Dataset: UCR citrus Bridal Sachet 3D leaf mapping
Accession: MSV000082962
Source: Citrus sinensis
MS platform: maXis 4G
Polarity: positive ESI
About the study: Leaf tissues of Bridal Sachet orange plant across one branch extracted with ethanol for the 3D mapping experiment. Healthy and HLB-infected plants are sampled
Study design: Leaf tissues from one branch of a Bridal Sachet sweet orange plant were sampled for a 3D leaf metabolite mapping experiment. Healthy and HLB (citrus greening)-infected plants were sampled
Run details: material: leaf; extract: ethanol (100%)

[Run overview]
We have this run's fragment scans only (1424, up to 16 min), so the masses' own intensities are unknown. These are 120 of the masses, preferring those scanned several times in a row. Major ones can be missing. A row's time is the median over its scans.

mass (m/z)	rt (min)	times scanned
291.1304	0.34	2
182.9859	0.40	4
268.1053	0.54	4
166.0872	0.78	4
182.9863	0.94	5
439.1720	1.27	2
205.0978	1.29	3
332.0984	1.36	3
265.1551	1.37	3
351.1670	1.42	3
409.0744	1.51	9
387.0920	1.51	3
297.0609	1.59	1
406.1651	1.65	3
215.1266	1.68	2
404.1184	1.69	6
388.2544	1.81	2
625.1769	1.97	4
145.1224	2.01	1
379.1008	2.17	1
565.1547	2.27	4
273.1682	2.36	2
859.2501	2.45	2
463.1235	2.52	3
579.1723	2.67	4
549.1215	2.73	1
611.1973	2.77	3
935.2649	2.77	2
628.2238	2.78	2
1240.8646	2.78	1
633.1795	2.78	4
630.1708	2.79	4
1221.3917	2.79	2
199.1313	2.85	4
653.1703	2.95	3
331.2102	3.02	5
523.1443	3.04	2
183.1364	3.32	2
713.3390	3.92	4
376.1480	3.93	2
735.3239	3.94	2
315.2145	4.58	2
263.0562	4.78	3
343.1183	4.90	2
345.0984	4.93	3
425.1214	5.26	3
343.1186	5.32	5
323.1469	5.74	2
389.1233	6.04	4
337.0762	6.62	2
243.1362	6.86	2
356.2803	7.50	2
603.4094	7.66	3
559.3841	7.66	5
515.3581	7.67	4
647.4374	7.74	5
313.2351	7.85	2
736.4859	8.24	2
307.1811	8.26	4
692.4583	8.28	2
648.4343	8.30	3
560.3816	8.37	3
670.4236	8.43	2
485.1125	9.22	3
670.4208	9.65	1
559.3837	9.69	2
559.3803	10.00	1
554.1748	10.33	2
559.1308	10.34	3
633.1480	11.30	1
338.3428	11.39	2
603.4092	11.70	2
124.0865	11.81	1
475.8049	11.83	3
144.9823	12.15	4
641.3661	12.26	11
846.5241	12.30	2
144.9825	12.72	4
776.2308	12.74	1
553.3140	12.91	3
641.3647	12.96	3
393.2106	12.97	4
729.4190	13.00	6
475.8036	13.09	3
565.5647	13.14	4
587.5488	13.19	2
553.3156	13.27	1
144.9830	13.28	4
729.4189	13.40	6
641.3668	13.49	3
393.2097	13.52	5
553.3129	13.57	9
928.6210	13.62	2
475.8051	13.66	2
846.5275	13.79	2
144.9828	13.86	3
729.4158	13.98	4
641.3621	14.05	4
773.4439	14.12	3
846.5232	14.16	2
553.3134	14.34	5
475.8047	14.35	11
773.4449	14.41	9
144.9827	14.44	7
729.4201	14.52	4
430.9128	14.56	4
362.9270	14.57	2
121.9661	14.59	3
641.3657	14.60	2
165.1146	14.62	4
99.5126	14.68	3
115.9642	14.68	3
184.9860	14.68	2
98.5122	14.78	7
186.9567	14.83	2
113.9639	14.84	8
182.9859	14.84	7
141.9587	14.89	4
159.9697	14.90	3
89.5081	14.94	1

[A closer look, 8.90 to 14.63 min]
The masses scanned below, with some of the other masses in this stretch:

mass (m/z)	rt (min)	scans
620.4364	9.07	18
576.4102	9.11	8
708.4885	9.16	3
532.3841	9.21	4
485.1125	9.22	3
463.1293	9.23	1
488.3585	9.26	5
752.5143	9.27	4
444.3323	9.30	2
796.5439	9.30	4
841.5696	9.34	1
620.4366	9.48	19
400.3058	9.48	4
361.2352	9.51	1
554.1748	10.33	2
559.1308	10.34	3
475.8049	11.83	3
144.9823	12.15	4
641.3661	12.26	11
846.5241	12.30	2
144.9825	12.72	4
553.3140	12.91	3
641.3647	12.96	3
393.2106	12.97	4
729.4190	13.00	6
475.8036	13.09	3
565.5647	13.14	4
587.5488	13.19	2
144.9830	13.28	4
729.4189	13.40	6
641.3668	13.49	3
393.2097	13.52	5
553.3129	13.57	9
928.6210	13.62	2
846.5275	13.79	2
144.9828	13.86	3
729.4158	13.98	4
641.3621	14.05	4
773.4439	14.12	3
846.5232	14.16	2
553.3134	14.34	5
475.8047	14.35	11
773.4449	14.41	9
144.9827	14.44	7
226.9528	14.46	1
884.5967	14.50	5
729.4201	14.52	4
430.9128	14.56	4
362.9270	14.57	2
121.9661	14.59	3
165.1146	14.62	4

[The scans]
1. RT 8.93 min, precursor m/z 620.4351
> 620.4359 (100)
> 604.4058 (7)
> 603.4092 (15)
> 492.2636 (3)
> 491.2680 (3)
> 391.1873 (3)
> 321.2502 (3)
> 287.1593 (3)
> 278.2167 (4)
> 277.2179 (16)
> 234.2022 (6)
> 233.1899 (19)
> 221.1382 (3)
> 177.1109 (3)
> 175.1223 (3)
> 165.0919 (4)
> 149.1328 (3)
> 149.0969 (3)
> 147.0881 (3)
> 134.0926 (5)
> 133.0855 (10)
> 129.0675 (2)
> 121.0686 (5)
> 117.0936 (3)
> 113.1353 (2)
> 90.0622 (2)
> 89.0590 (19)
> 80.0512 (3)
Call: Ion formula probably C32H62NO10+. (p = 0.58).
Assigned peaks: 89.0590 C4H9O2+; 133.0855 C6H13O3+; 149.0969 C10H13O+; 149.1328 C11H17+; 165.0919 C10H13O2+; 177.1109 C8H17O4+; 221.1382 C10H21O5+; 233.1899 C16H25O+; 277.2179 C18H29O2+; 603.4092 C32H59O10+ (NH3 lost); 604.4058 C31H58NO10+ (CH4 lost); 620.4359 precursor

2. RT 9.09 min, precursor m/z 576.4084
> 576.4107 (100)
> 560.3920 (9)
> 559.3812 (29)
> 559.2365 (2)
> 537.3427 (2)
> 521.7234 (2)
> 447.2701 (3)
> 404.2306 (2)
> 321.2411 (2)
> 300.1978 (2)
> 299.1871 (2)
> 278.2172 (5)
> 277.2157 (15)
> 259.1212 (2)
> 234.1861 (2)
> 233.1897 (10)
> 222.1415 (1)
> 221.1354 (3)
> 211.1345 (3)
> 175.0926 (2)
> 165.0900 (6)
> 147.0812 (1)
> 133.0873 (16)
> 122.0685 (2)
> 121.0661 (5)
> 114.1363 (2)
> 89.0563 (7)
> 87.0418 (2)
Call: Ion formula C30H58NO9+; adduct and structure open. This scan alone may not settle the call. (p = 0.97).
Assigned peaks: 147.0812 C10H11O+; 165.0900 C10H13O2+; 221.1354 C10H21O5+; 233.1897 C16H25O+; 234.1861 C15H24NO+; 277.2157 C18H29O2+; 559.3812 C30H55O9+ (NH3 lost); 576.4107 precursor

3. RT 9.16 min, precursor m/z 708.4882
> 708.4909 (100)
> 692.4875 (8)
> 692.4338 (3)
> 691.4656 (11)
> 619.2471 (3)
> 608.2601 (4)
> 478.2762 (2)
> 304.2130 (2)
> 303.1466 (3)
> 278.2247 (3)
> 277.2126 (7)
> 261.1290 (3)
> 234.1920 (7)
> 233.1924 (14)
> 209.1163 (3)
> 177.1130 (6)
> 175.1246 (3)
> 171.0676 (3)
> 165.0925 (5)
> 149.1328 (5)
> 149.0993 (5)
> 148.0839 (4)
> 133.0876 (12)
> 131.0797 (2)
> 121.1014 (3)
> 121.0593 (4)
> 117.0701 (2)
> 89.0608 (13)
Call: Ion formula probably C36H70NO12+.

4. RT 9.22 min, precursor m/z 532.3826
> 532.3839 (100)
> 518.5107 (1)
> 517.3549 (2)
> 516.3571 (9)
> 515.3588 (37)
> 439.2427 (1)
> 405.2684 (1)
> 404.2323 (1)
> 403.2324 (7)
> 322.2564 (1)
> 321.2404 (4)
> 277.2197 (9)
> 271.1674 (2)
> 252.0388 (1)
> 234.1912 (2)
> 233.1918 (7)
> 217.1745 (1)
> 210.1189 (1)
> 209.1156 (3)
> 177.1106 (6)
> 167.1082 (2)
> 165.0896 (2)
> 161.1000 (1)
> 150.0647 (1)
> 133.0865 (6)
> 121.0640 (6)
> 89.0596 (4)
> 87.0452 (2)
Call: Likely CC(C)(C)CC(C)(C)c1ccc(OCCOCCOCCOCCOCCOCCOCCO)cc1 (C28H50O8, [M+NH4]+). (p = 0.74). Likely class: Benzene and substituted derivatives.
Assigned peaks: 87.0452 C4H7O2+; 121.0640 C8H9O+; 165.0896 C10H13O2+; 209.1156 C12H17O3+; 271.1674 C18H23O2+; 403.2324 C20H35O8+ (C8H19N lost); 515.3588 C28H51O8+ (NH3 lost); 532.3839 precursor
Chance of each structure for C28H50O8 [M+NH4]+: CC(C)(C)CC(C)(C)c1ccc(OCCOCCOCCOCCOCCOCCOCCO)cc1: 0.74; CCCCCC(C)(C)c1ccc(OCCOCCOCCOCCOCCOCCOCCO)cc1: 0.04; not listed: 0.22

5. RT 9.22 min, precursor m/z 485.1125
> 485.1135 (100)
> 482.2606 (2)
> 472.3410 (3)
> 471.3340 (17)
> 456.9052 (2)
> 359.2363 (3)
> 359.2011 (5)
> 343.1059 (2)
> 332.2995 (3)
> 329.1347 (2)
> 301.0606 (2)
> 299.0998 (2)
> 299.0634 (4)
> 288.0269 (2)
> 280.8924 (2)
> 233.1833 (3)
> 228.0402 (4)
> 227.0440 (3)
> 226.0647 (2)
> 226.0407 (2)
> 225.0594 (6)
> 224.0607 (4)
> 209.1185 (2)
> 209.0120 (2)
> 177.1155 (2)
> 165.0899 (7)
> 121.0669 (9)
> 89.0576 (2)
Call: Ion formula probably C23H21F3N2NaO3S+. This ion alone may not settle the call. (p = 0.76)

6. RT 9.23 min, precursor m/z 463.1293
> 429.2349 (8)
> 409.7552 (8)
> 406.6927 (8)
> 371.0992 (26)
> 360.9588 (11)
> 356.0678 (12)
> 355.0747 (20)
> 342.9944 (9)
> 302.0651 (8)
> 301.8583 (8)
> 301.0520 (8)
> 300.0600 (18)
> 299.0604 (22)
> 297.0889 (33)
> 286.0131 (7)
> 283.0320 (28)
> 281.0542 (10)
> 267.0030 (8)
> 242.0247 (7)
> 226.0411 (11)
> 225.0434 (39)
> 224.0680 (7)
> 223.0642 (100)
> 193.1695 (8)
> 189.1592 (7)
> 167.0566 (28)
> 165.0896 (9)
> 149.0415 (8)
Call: Reads as siloxane background ion. (p = 0.86)

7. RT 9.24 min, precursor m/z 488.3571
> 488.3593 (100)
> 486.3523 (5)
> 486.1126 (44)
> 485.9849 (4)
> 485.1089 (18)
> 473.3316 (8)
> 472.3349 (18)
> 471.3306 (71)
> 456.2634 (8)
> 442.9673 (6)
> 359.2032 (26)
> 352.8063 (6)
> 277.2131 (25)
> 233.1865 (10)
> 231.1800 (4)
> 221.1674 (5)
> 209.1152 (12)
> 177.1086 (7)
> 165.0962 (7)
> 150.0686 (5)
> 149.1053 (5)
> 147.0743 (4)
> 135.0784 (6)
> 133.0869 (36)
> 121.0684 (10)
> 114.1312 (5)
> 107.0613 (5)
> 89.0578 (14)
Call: Likely CC(C)(C)CC(C)(C)c1ccc(OCCOCCOCCOCCOCCOCCO)cc1 (C26H46O7, [M+NH4]+). (p = 0.73).
Assigned peaks: 135.0784 C9H11O+; 209.1152 C12H17O3+; 359.2032 C18H31O7+ (C8H19N lost); 471.3306 C26H47O7+ (NH3 lost); 488.3593 precursor
Chance of each structure for C26H46O7 [M+NH4]+: CC(C)(C)CC(C)(C)c1ccc(OCCOCCOCCOCCOCCOCCO)cc1: 0.73; not listed: 0.27

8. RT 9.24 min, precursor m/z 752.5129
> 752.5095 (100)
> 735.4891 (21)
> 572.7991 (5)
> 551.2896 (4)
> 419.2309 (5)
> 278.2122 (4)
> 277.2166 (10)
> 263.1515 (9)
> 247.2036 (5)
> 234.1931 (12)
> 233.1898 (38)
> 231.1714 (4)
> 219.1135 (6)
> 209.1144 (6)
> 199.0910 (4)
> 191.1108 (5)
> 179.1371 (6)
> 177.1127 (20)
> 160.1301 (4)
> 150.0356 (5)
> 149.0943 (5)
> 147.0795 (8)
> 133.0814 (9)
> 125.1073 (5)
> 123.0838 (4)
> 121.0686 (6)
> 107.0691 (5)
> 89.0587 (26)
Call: Ion formula probably C38H74NO13+. (p = 0.59).
Assigned peaks: 89.0587 C4H9O2+; 107.0691 C4H11O3+; 147.0795 C10H11O+; 149.0943 C10H13O+; 177.1127 C8H17O4+; 231.1714 C16H23O+; 233.1898 C16H25O+; 247.2036 C17H27O+; 277.2166 C18H29O2+; 278.2122 C17H28NO2+; 735.4891 C38H71O13+ (NH3 lost); 752.5095 precursor
Chance of each structure for C38H70O13 [M+NH4]+: CCCCCCCCc1ccc(OCCOCCOCCOCCOCCOCCOCCOCCOCCOCCOCCOCCO)cc1: 0.06; CC(C)(C)CC(C)(C)c1ccc(OCCOCCOCCOCCOCCOCCOCCOCCOCCOCCOCCOCCO)cc1: 0.06; not listed: 0.88

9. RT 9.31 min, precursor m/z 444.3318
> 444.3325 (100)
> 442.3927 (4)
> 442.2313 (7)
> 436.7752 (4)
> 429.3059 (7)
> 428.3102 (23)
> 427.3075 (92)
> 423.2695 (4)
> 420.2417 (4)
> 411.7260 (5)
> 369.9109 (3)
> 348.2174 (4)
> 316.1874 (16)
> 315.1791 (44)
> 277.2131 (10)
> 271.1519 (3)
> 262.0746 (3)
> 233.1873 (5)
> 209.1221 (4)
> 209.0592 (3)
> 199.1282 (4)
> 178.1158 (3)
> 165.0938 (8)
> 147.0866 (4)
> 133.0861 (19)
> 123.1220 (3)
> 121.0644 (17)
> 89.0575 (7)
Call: Likely CC(C)(C)CC(C)(C)c1ccc(OCCOCCOCCOCCOCCO)cc1 (C24H42O6, [M+NH4]+). (p = 0.73).
Assigned peaks: 121.0644 C8H9O+; 233.1873 C16H25O+; 315.1791 C16H27O6+ (C8H19N lost); 427.3075 C24H43O6+ (NH3 lost); 444.3325 precursor
Chance of each structure for C24H42O6 [M+NH4]+: CC(C)(C)CC(C)(C)c1ccc(OCCOCCOCCOCCOCCO)cc1: 0.73; CCCCCC(C)(C)c1ccc(OCCOCCOCCOCCOCCO)cc1: 0.05; not listed: 0.22

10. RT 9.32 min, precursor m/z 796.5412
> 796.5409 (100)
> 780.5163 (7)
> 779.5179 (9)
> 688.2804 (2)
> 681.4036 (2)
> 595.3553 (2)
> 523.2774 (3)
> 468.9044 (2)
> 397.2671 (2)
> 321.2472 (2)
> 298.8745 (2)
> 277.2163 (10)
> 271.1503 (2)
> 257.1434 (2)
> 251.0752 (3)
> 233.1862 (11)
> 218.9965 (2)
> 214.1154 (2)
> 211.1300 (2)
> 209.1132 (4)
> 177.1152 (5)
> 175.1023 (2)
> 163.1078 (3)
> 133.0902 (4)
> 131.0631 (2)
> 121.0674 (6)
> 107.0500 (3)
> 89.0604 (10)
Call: Ion formula probably C40H78NO14+. (p = 0.59).
Assigned peaks: 89.0604 C4H9O2+; 107.0500 C7H7O+; 251.0752 C9H15O8+; 271.1503 C14H23O5+; 277.2163 C18H29O2+; 523.2774 C24H43O12+; 681.4036 C33H61O14+ (C7H17N lost); 779.5179 C40H75O14+ (NH3 lost); 796.5409 precursor
Chance of each structure for C40H74O14 [M+NH4]+: CCCCCCCCc1ccc(OCCOCCOCCOCCOCCOCCOCCOCCOCCOCCOCCOCCOCCO)cc1: 0.10; Triton X-100.13, CC(C)(C)CC(C)(C)c1ccc(OCCOCCOCCOCCOCCOCCOCCOCCOCCOCCOCCOCCOCCO)cc1: 0.09; not listed: 0.81

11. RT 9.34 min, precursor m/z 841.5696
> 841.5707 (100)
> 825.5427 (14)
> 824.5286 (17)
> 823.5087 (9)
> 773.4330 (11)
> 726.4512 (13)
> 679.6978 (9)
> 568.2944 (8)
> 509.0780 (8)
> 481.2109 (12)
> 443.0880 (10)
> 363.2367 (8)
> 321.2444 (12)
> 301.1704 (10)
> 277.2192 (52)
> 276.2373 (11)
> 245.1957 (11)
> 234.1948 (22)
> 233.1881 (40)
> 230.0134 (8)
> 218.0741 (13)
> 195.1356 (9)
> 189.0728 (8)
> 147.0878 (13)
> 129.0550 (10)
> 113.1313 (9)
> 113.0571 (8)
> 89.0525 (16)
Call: Ion formula probably C42H82NO15+. The selected precursor is its M+1 isotope peak. (p = 0.77)

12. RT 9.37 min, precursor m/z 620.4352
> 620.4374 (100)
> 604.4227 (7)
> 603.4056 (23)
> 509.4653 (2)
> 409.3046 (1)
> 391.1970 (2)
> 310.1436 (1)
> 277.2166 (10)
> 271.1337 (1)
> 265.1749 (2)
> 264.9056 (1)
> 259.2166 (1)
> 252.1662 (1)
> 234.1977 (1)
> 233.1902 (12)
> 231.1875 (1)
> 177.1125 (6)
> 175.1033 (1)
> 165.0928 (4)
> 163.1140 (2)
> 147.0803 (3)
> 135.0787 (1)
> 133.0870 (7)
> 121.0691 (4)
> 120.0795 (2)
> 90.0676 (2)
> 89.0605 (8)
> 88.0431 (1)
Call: Ion formula probably C32H62NO10+. (p = 0.83).
Assigned peaks: 89.0605 C4H9O2+; 135.0787 C9H11O+; 147.0803 C10H11O+; 177.1125 C8H17O4+; 233.1902 C16H25O+; 271.1337 C17H19O3+; 277.2166 C18H29O2+; 310.1436 C19H20NO3+; 391.1970 C18H31O9+; 603.4056 C32H59O10+ (NH3 lost); 620.4374 precursor

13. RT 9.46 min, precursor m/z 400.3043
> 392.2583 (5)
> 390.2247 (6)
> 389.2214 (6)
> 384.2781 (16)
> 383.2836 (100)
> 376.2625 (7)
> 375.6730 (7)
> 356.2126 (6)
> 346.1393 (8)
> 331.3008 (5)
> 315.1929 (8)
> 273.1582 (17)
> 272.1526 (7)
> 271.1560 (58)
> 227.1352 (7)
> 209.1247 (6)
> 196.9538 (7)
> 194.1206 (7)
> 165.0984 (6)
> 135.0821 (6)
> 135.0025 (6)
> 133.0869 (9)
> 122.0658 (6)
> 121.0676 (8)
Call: Ion formula C22H42NO5+; adduct and structure open. This scan alone may not settle the call.

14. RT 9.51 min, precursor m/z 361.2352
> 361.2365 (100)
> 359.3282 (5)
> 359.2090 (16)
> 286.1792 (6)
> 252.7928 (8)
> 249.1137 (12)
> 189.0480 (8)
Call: Ion formula probably C20H34NaO4+. This ion alone may not settle the call.

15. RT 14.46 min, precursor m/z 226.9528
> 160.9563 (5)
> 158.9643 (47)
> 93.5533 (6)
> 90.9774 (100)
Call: Reads as salt cluster ion. This scan alone may not settle the call. (p = 0.95)

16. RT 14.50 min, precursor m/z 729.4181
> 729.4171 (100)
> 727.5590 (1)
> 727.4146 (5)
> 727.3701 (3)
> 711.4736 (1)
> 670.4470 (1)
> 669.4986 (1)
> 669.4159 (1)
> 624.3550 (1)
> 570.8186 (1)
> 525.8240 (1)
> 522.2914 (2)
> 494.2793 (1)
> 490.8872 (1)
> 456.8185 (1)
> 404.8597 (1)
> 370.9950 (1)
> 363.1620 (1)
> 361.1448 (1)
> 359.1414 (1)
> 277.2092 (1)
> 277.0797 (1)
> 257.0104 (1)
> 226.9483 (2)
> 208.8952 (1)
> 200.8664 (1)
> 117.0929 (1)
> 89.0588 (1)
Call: Ion formula probably C39H62NaO11+. This scan alone may not settle the call.

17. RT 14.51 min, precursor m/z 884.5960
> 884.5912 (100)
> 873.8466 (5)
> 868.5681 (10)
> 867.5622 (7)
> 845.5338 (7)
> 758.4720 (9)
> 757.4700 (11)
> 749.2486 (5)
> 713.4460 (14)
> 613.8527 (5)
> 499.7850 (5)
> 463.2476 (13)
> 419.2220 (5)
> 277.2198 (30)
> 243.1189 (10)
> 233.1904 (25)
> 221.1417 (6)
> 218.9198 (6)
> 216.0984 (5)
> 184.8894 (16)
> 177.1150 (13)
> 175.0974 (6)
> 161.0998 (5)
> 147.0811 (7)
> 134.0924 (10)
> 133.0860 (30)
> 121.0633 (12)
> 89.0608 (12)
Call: Mass differences fit NH3 to 867.5622. Low-mass fragments fit 89.0608 C4H9O2+. Often a marker: 89.0608 (polyethylene glycol unit); isomers are possible.

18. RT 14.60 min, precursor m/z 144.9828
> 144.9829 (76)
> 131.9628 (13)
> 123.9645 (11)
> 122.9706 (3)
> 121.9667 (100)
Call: Reads as inorganic or metal-containing ion. This scan alone may not settle the call. (p = 0.74)

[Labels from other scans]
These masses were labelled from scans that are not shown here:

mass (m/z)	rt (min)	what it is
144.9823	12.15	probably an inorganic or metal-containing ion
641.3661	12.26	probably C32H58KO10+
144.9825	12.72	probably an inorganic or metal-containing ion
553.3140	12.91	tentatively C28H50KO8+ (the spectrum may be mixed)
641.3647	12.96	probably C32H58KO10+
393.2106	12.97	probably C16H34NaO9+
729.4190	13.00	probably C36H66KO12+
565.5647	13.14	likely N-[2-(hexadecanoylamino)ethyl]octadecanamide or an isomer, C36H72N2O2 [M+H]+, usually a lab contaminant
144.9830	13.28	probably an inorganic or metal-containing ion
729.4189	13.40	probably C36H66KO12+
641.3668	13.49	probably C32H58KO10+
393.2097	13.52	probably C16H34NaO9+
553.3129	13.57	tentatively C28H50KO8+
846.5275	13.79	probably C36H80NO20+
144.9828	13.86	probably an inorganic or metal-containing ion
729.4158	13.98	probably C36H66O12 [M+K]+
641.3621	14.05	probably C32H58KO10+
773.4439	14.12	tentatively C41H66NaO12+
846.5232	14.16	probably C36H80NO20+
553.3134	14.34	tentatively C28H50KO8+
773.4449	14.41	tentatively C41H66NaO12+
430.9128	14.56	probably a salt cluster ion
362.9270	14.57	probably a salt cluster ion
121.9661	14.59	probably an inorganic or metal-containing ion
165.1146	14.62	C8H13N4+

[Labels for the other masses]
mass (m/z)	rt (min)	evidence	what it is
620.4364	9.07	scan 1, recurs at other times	tentatively C32H62NO10+ (perhaps background, or a peak's tail)
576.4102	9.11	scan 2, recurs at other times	probably C30H58NO9+ (perhaps background, or a peak's tail)
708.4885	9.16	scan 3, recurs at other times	tentatively C36H70NO12+ (perhaps background, or a peak's tail)
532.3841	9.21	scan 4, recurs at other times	likely CC(C)(C)CC(C)(C)c1ccc(OCCOCCOCCOCCOCCOCCOCCO)cc1, C28H50O8 [M+NH4]+, usually a lab contaminant (perhaps background, or a peak's tail)
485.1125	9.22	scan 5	tentatively C23H21F3N2NaO3S+
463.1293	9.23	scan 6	probably a siloxane background ion
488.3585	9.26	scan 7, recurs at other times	likely CC(C)(C)CC(C)(C)c1ccc(OCCOCCOCCOCCOCCOCCO)cc1, C26H46O7 [M+NH4]+, usually a lab contaminant (perhaps background, or a peak's tail)
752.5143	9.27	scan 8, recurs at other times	tentatively C38H74NO13+ (perhaps background, or a peak's tail)
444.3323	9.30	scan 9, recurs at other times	likely CC(C)(C)CC(C)(C)c1ccc(OCCOCCOCCOCCOCCO)cc1, C24H42O6 [M+NH4]+, usually a lab contaminant (perhaps background, or a peak's tail)
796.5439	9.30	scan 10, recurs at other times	tentatively C40H78NO14+ (perhaps background, or a peak's tail)
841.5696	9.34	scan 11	perhaps an isotope peak of C42H82NO15+
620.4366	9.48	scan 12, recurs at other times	tentatively C32H62NO10+ (perhaps background, or a peak's tail)
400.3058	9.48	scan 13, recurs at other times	probably C22H42NO5+ (perhaps background, or a peak's tail)
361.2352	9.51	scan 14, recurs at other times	tentatively C20H34NaO4+ (perhaps background, or a peak's tail)
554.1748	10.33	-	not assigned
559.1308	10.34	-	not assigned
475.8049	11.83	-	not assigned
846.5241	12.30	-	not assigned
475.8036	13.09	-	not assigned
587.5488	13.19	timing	probably [M+Na]+ of the molecule that gives 565.5647 (likely N-[2-(hexadecanoylamino)ethyl]octadecanamide or an isomer), usually a lab contaminant
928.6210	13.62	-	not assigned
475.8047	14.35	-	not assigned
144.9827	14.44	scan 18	probably an inorganic or metal-containing ion
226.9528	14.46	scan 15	probably a salt cluster ion
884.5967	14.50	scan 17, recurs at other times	not assigned (perhaps background, or a peak's tail)
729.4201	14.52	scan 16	tentatively C39H62NaO11+

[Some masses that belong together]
- At 13.14 min, 2 masses probably come from one molecule, likely N-[2-(hexadecanoylamino)ethyl]octadecanamide or an isomer (C36H72N2O2), usually a lab contaminant: 565.5647 [M+H]+ and 587.5488 [M+Na]+.